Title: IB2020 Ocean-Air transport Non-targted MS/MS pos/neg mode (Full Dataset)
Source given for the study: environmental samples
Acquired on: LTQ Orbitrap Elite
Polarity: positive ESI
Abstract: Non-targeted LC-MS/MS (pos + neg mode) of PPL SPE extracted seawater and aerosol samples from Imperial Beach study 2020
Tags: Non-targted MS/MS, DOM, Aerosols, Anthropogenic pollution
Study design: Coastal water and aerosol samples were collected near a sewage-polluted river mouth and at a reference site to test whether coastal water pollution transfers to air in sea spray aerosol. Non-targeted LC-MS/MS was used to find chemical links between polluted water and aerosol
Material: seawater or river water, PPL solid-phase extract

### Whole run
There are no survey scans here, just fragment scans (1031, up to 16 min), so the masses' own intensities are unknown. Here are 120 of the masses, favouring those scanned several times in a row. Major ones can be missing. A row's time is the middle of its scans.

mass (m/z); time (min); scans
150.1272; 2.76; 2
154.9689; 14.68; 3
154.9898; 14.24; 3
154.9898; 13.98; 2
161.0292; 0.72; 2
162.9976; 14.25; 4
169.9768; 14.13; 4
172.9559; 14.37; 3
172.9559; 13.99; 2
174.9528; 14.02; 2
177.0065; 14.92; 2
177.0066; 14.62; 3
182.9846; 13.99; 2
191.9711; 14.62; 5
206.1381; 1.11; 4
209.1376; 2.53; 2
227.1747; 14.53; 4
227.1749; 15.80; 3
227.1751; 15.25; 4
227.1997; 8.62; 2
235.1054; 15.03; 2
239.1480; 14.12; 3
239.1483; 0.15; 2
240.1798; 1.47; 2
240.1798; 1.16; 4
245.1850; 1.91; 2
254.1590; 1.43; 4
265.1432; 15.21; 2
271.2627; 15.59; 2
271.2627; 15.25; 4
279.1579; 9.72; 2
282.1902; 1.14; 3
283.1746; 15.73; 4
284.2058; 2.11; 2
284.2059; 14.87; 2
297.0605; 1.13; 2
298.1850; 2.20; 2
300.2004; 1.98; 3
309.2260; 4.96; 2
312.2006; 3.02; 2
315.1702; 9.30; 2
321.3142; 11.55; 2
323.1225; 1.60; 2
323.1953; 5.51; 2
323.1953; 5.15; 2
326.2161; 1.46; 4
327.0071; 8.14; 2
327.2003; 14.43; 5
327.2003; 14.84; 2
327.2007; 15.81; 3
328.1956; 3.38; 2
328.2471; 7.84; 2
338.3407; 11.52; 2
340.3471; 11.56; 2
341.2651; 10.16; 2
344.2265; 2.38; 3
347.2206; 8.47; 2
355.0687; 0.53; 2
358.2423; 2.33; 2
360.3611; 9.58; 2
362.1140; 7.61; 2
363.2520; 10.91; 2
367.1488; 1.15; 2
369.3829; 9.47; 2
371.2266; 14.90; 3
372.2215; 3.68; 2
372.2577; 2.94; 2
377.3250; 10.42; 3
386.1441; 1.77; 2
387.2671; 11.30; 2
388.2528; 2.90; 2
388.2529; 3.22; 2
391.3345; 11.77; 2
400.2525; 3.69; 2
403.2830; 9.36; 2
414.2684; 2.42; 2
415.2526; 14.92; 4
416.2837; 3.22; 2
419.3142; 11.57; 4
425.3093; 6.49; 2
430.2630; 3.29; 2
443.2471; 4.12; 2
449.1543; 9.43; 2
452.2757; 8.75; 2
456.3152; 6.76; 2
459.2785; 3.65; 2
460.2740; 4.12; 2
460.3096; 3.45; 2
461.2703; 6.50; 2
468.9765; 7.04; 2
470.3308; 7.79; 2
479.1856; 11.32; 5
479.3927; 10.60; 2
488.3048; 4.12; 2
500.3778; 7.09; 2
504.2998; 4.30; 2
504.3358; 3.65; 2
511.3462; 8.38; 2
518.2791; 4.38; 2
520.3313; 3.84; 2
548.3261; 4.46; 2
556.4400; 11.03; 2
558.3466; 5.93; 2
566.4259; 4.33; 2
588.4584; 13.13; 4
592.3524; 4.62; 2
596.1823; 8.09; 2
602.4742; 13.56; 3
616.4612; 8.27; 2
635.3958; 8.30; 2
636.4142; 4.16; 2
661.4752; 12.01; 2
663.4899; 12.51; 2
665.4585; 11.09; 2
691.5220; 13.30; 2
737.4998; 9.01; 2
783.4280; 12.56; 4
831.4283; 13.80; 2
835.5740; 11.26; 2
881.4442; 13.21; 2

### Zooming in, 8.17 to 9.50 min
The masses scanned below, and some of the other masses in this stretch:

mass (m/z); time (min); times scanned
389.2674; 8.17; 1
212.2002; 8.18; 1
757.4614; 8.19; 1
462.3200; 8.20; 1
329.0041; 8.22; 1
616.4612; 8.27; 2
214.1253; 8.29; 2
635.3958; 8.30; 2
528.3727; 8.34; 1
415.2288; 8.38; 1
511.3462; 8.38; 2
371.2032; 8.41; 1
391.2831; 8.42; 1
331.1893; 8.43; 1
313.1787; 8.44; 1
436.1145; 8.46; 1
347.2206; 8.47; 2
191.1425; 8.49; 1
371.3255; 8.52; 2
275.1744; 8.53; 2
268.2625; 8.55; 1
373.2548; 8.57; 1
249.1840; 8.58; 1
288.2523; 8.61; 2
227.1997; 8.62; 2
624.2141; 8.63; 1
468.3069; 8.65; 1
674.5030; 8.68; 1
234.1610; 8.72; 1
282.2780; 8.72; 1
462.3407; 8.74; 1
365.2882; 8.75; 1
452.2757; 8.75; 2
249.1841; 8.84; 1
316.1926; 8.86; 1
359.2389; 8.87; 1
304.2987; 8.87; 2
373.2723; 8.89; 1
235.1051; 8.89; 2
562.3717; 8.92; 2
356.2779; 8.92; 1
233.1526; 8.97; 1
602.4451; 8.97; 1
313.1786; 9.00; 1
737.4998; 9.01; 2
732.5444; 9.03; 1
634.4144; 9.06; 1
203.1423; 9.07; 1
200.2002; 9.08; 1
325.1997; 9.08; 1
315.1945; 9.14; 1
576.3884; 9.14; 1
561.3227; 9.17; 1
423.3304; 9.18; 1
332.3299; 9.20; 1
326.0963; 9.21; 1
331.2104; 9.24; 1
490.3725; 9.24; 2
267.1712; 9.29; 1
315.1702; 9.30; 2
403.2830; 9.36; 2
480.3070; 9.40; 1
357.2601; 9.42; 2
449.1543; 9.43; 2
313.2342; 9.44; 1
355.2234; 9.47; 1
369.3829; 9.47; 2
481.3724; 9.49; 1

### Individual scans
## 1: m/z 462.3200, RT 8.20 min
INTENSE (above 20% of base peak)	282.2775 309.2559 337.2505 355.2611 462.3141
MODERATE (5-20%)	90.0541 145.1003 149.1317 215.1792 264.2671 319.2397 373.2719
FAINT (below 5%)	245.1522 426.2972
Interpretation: The ion is C27H44NO5+. Confidence 0.94. Likely class: Steroids and steroid derivatives.
Peaks:
  90.0541 C3H8NO2+
  145.1003 C11H13+
  149.1317 C11H17+
  245.1522 C16H21O2+
  264.2671 C18H34N+
  282.2775 C18H36NO+
  309.2559 C23H33+
  319.2397 C24H31+
  337.2505 C24H33O+
  355.2611 C24H35O2+
  373.2719 C24H37O3+ (loss of C3H7NO2)
  426.2972 C27H40NO3+ (loss of 2 H2O)
  462.3141 C27H44NO5+ precursor

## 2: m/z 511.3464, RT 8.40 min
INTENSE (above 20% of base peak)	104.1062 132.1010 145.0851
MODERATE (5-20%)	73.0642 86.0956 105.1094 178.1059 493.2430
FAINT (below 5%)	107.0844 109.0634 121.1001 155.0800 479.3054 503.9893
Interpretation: The ion is C25H51O10+. A better scan would help confirm this.

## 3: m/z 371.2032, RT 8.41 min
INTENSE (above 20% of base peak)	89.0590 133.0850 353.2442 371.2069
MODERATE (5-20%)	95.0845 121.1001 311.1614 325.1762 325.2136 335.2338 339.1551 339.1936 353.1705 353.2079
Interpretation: Fragments with one fitting formula: 133.0850 C6H13O3+, 121.1001 C9H13+, 95.0845 C7H11+, 89.0590 C4H9O2+. No formula scored well. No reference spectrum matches.

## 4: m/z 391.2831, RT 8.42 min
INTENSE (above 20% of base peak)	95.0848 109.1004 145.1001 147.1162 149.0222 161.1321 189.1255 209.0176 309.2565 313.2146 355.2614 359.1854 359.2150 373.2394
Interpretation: C24H39O4+; most likely C24H38O4 as [M+H]+. No structure assigned. Confidence 0.87.
Peaks:
  95.0848 C7H11+
  109.1004 C8H13+
  145.1001 C11H13+
  147.1162 C11H15+
  149.0222 C8H5O3+
  161.1321 C12H17+
  189.1255 C13H17O+
  309.2565 C23H33+
  313.2146 C21H29O2+
  355.2614 C24H35O2+ (loss of 2 H2O)

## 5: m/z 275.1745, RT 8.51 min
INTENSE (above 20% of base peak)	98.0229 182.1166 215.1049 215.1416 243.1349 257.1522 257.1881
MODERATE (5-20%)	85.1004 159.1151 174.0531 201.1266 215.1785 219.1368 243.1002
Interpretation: C16H23N2O2+; most likely C16H22N2O2 as [M+H]+. No structure assigned. Confidence 0.90. Likely class: Benzene and substituted derivatives. A better scan would help confirm this.
Peaks:
  85.1004 C6H13+
  98.0229 C4H4NO2+
  159.1151 C12H15+
  174.0531 C10H8NO2+
  182.1166 C10H16NO2+ (loss of C6H7N)
  201.1266 C14H17O+ (loss of C2H6N2O)
  215.1049 C14H15O2+ (loss of C2H8N2)
  215.1416 C15H19O+ (loss of CH4N2O)
  219.1368 C14H19O2+ (loss of C2H4N2)

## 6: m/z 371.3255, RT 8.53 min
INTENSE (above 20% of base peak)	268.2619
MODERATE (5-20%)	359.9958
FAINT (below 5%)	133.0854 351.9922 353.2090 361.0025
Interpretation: Best ion formula, uncertain: C21H43N2O3+. Confidence 0.87.
Peaks:
  268.2619 C17H34NO+

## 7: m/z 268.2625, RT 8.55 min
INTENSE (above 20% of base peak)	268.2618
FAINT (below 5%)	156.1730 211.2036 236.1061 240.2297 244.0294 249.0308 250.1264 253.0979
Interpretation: The ion is C17H34NO+. A better scan would help confirm this.

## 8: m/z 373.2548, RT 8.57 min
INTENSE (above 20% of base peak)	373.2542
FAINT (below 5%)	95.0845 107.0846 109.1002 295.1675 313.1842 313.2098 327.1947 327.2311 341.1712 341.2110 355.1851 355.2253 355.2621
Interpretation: The ion is C18H38NaO6+. Another ion of the same compound would help confirm this.

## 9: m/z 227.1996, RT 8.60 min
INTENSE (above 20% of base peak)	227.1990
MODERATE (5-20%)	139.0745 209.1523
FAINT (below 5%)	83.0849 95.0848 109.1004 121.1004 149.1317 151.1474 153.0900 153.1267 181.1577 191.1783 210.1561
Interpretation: C14H27O2+; most likely C14H26O2 as [M+H]+. No structure assigned.

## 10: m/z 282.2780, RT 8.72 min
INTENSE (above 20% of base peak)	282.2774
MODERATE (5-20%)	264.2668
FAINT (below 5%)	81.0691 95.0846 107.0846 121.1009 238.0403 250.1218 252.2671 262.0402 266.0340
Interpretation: The ion is C18H36NO+. Confidence 1.00.
Peaks:
  81.0691 C6H9+
  95.0846 C7H11+
  107.0846 C8H11+
  121.1009 C9H13+
  252.2671 C17H34N+ (loss of CH2O)
  264.2668 C18H34N+ (loss of H2O)
  282.2774 C18H36NO+ precursor

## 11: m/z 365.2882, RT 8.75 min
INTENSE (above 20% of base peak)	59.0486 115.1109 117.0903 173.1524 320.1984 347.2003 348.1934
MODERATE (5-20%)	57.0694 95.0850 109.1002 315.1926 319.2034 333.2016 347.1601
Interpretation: Best ion formula, uncertain: C19H41O6+. Confidence 0.58.
Peaks:
  57.0694 C4H9+
  59.0486 C3H7O+
  95.0850 C7H11+
  109.1002 C8H13+
  115.1109 C7H15O+
  117.0903 C6H13O2+
  173.1524 C10H21O2+
Chance of each structure for C19H40O6 [M+H]+:
  5,8,11,14-tetramethyl-4,7,10,13,16-pentaoxaicosan-2-ol, CCCCOCC(C)OCC(C)OCC(C)OCC(C)OCC(C)O, p=0.10
  CCCCOC(C)COC(C)COC(C)COC(C)COC(C)CO, p=0.08
  none of these, p=0.82

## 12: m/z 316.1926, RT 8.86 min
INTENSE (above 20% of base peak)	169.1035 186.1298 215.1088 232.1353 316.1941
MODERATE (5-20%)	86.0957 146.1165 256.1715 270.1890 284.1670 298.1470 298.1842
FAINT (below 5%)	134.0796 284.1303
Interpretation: C16H30NO3S+; most likely C16H29NO3S as [M+H]+. No structure assigned. A better scan would help confirm this. Confidence 0.86.
Peaks:
  86.0957 C5H12N+
  134.0796 C5H12NO3+
  146.1165 C7H16NO2+
  169.1035 C10H17S+
  186.1298 C10H20NS+
  215.1088 C11H19O2S+
  232.1353 C11H22NO2S+ (loss of C5H8O)
  256.1715 C14H26NOS+ (loss of C2H4O2)
  316.1941 C16H30NO3S+ precursor

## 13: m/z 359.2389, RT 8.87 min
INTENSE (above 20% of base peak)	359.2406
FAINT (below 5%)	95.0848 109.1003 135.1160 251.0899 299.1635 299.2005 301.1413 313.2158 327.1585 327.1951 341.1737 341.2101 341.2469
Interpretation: Fragments with one fitting formula: 135.1160 C10H15+, 109.1003 C8H13+, 95.0848 C7H11+. No formula scored well. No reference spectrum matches.

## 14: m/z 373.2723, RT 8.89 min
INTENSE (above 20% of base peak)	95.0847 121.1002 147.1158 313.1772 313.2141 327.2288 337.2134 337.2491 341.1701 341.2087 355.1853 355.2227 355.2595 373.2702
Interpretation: The ion is C24H37O3+. Confidence 0.99.
Peaks:
  95.0847 C7H11+
  121.1002 C9H13+
  147.1158 C11H15+
  313.2141 C21H29O2+ (loss of C3H8O)
  327.2288 C22H31O2+ (loss of C2H6O)
  373.2702 C24H37O3+ precursor

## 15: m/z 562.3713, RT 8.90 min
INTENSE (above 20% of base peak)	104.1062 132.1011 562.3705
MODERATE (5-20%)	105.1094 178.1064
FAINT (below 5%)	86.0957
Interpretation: Tentatively LDGCC 22:6, CCC=CCC=CCC=CCC=CCC=CCC=CCCC(=O)OCC(O)COC(OCC[N+](C)(C)C)C(=O)[O-] or a related isomer (C32H51NO7, [M+H]+). Confidence 0.65.
Peaks:
  104.1062 C5H14NO+
  132.1011 C6H14NO2+
  178.1064 C7H16NO4+
  562.3705 C32H52NO7+ precursor

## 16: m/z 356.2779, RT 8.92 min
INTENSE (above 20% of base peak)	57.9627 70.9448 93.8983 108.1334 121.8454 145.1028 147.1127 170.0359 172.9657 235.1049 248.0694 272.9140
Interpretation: The ion is C20H38NO4+. A better scan would help confirm this.

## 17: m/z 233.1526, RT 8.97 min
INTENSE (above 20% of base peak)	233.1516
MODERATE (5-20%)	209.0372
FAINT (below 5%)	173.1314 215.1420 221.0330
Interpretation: Best ion formula, uncertain: C15H21O2+.

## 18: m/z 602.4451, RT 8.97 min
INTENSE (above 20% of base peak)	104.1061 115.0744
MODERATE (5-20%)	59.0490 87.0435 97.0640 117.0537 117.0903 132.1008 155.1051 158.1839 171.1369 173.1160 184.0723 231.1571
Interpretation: Best ion formula, uncertain: C29H64NO11+. A better scan would help confirm this. Confidence 0.70.
Peaks:
  59.0490 C3H7O+
  87.0435 C4H7O2+
  97.0640 C6H9O+
  115.0744 C6H11O2+
  117.0537 C5H9O3+
  117.0903 C6H13O2+
  155.1051 C9H15O2+
  171.1369 C10H19O2+
  173.1160 C9H17O3+
  231.1571 C12H23O4+

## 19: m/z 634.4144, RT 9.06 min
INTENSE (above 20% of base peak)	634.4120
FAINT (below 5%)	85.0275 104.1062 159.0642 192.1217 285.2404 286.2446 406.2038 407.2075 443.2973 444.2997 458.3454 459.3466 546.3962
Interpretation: Fragments with one fitting formula: 159.0642 C7H11O4+, 104.1062 C5H14NO+, 85.0275 C4H5O2+. No formula scored well. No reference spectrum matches.

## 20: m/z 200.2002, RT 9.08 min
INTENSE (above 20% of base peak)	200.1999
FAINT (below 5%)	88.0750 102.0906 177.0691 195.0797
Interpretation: C12H26NO+; most likely C12H25NO as [M+H]+. No structure assigned.

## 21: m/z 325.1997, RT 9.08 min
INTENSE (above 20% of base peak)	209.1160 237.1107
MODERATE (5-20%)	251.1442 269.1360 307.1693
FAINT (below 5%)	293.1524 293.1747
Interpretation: Best ion formula, uncertain: C18H29O5+. A better scan would help confirm this. Confidence 0.75.
Peaks:
  209.1160 C12H17O3+
  237.1107 C13H17O4+ (loss of C5H12O)
  269.1360 C14H21O5+ (loss of C4H8)
Chance of each structure for C18H28O5 [M+H]+:
  CC(=O)OCC12C(OC(C)=O)CCC(C)(C)C1CCCC21CO1, p=0.09
  Hymeglusin, CC(=CC(=O)O)C=C(C)CC(C)CCCCC1OC(=O)C1CO, p=0.05
  none of these, p=0.86

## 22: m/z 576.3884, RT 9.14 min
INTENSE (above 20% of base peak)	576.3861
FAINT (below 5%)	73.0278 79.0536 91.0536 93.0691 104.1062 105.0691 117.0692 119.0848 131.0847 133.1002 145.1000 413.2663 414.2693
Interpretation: Best ion formula, uncertain: C33H54NO7+. Confidence 0.70.
Peaks:
  73.0278 C3H5O2+
  79.0536 C6H7+
  91.0536 C7H7+
  93.0691 C7H9+
  104.1062 C5H14NO+
  105.0691 C8H9+
  117.0692 C9H9+
  119.0848 C9H11+
  131.0847 C10H11+
  133.1002 C10H13+
  145.1000 C11H13+
  413.2663 C26H37O4+
  576.3861 C33H54NO7+ precursor

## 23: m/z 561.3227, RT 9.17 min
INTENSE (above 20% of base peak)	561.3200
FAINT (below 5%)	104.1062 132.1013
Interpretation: Best ion formula, uncertain: C26H50NaO11+. Another ion of the same compound would help confirm this.

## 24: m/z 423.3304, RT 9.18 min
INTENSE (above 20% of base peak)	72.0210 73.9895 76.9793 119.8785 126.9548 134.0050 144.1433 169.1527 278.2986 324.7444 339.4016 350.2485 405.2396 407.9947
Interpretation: The ion is C22H47O7+. A better scan would help confirm this.

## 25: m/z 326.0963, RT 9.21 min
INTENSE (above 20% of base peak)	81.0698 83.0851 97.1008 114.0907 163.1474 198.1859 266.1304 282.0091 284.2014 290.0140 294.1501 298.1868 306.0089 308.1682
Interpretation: Fragments with one fitting formula: 114.0907 C6H12NO+, 97.1008 C7H13+, 83.0851 C6H11+, 81.0698 C6H9+. No formula scored well. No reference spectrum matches.

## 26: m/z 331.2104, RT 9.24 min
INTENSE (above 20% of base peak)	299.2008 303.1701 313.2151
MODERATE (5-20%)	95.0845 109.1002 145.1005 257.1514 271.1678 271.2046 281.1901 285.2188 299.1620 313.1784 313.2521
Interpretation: Best ion formula, uncertain: C17H31O6+. The call may need more than this one scan.

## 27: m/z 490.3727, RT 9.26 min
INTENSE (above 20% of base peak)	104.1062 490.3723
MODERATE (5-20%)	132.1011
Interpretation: Likely LDGCC 16:0, CCCCCCCCCCCCCCCC(=O)OCC(O)COC(OCC[N+](C)(C)C)C(=O)[O-] or a close isomer (C26H51NO7, [M+H]+). Confidence 0.84.
Peaks:
  104.1062 C5H14NO+
  132.1011 C6H14NO2+
  490.3723 C26H52NO7+ precursor

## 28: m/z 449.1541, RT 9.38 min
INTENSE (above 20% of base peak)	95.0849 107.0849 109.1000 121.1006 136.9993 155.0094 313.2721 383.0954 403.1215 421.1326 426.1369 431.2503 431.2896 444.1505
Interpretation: Fragments with one fitting formula: 121.1006 C9H13+, 109.1000 C8H13+, 107.0849 C8H11+, 95.0849 C7H11+. No formula scored well. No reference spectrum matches.

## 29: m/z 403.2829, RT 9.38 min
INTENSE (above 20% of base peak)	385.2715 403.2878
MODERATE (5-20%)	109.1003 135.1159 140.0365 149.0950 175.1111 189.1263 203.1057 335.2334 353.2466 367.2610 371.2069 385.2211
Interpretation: Losses from the precursor: H2O to 385.2715, 2 H2O to 367.2610. Fragments with one fitting formula: 149.0950 C10H13O+, 135.1159 C10H15+, 109.1003 C8H13+. No formula scored well. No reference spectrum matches.

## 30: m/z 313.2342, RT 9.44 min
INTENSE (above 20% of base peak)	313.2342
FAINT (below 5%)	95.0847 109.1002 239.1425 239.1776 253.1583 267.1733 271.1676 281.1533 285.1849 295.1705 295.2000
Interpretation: Best ion formula, uncertain: C16H34NaO4+. Another ion of the same compound would help confirm this.

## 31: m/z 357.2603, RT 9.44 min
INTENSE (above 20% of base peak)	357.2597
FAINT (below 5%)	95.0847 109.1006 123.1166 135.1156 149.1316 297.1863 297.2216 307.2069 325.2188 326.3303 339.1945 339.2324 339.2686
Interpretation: Best ion formula, uncertain: C18H38NaO5+. Another ion of the same compound would help confirm this.

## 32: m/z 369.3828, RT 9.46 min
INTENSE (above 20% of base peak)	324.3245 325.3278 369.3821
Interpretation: Likely Stearamidopropyl dimethylamine, CCCCCCCCCCCCCCCCCC(=O)NCCCN(C)C or a close isomer (C23H48N2O, [M+H]+). Confidence 0.80. Likely class: Fatty Acyls.
Peaks:
  324.3245 C21H42NO+ (loss of C2H7N)
  369.3821 C23H49N2O+ precursor

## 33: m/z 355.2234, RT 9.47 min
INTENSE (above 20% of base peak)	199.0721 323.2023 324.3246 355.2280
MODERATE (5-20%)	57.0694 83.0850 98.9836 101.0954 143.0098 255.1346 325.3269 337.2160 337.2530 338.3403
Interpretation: Fragments with one fitting formula: 101.0954 C6H13O+, 83.0850 C6H11+, 57.0694 C4H9+. No formula scored well. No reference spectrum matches.

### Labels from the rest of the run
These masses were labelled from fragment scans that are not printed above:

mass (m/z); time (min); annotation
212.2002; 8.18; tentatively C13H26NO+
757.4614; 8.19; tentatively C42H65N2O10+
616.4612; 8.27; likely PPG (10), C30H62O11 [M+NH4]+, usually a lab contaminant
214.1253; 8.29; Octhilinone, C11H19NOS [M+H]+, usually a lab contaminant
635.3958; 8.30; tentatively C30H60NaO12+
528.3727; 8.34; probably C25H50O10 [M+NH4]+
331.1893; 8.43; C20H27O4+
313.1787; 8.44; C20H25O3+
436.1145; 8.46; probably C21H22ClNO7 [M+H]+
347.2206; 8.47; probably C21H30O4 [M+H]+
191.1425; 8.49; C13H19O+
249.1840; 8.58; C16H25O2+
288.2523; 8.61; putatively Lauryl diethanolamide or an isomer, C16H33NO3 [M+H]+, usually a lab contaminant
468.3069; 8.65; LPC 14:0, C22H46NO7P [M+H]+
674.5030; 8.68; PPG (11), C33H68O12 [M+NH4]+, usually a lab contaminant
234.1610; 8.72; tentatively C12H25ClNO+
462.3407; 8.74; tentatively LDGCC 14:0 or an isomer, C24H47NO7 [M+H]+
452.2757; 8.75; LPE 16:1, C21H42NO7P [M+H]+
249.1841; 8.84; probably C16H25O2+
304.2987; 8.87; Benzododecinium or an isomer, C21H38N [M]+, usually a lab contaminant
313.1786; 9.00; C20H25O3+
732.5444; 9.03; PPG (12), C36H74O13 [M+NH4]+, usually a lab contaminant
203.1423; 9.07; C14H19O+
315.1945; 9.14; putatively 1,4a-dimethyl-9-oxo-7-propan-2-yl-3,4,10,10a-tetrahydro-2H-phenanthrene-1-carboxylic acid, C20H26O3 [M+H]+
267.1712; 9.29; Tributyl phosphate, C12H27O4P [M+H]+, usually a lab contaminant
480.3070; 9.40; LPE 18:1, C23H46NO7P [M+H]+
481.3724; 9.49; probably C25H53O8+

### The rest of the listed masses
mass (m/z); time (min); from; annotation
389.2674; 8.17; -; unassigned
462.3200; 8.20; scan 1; C27H44NO5+
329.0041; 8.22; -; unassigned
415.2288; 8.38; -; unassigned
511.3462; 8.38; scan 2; probably C25H51O10+
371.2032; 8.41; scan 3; unassigned
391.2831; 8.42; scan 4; probably C24H38O4 [M+H]+
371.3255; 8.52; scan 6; tentatively C21H43N2O3+
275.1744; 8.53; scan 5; probably C16H22N2O2 [M+H]+
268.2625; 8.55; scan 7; probably C17H34NO+
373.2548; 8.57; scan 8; probably C18H38NaO6+
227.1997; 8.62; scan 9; probably C14H26O2 [M+H]+
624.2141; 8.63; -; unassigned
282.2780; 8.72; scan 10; C18H36NO+
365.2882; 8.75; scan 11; tentatively C19H41O6+
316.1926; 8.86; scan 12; probably C16H29NO3S [M+H]+
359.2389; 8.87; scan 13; unassigned
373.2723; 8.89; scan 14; C24H37O3+
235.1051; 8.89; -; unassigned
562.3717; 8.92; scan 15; tentatively LDGCC 22:6 or an isomer, C32H51NO7 [M+H]+
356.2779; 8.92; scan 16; probably C20H38NO4+
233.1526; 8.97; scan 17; tentatively C15H21O2+
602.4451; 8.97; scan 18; tentatively C29H64NO11+
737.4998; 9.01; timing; probably [M+Na]+ of the molecule that gives 732.5444 (PPG (12)), usually a lab contaminant
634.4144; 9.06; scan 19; unassigned
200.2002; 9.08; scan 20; probably C12H25NO [M+H]+
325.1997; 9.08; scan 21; tentatively C18H29O5+
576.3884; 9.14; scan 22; tentatively C33H54NO7+
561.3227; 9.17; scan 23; tentatively C26H50NaO11+
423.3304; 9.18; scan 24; probably C22H47O7+
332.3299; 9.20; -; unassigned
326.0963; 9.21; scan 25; unassigned
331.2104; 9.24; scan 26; tentatively C17H31O6+
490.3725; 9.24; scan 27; likely LDGCC 16:0 or an isomer, C26H51NO7 [M+H]+
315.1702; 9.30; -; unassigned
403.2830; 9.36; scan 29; unassigned
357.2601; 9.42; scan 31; tentatively C18H38NaO5+
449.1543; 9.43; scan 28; unassigned
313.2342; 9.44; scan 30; tentatively C16H34NaO4+
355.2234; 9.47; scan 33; unassigned
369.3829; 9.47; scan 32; likely Stearamidopropyl dimethylamine or an isomer, C23H48N2O [M+H]+, usually a lab contaminant

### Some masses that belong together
- At 9.03 min, 2 masses probably come from one molecule, PPG (12) (C36H74O13), usually a lab contaminant: 732.5444 [M+NH4]+ and 737.4998 [M+Na]+.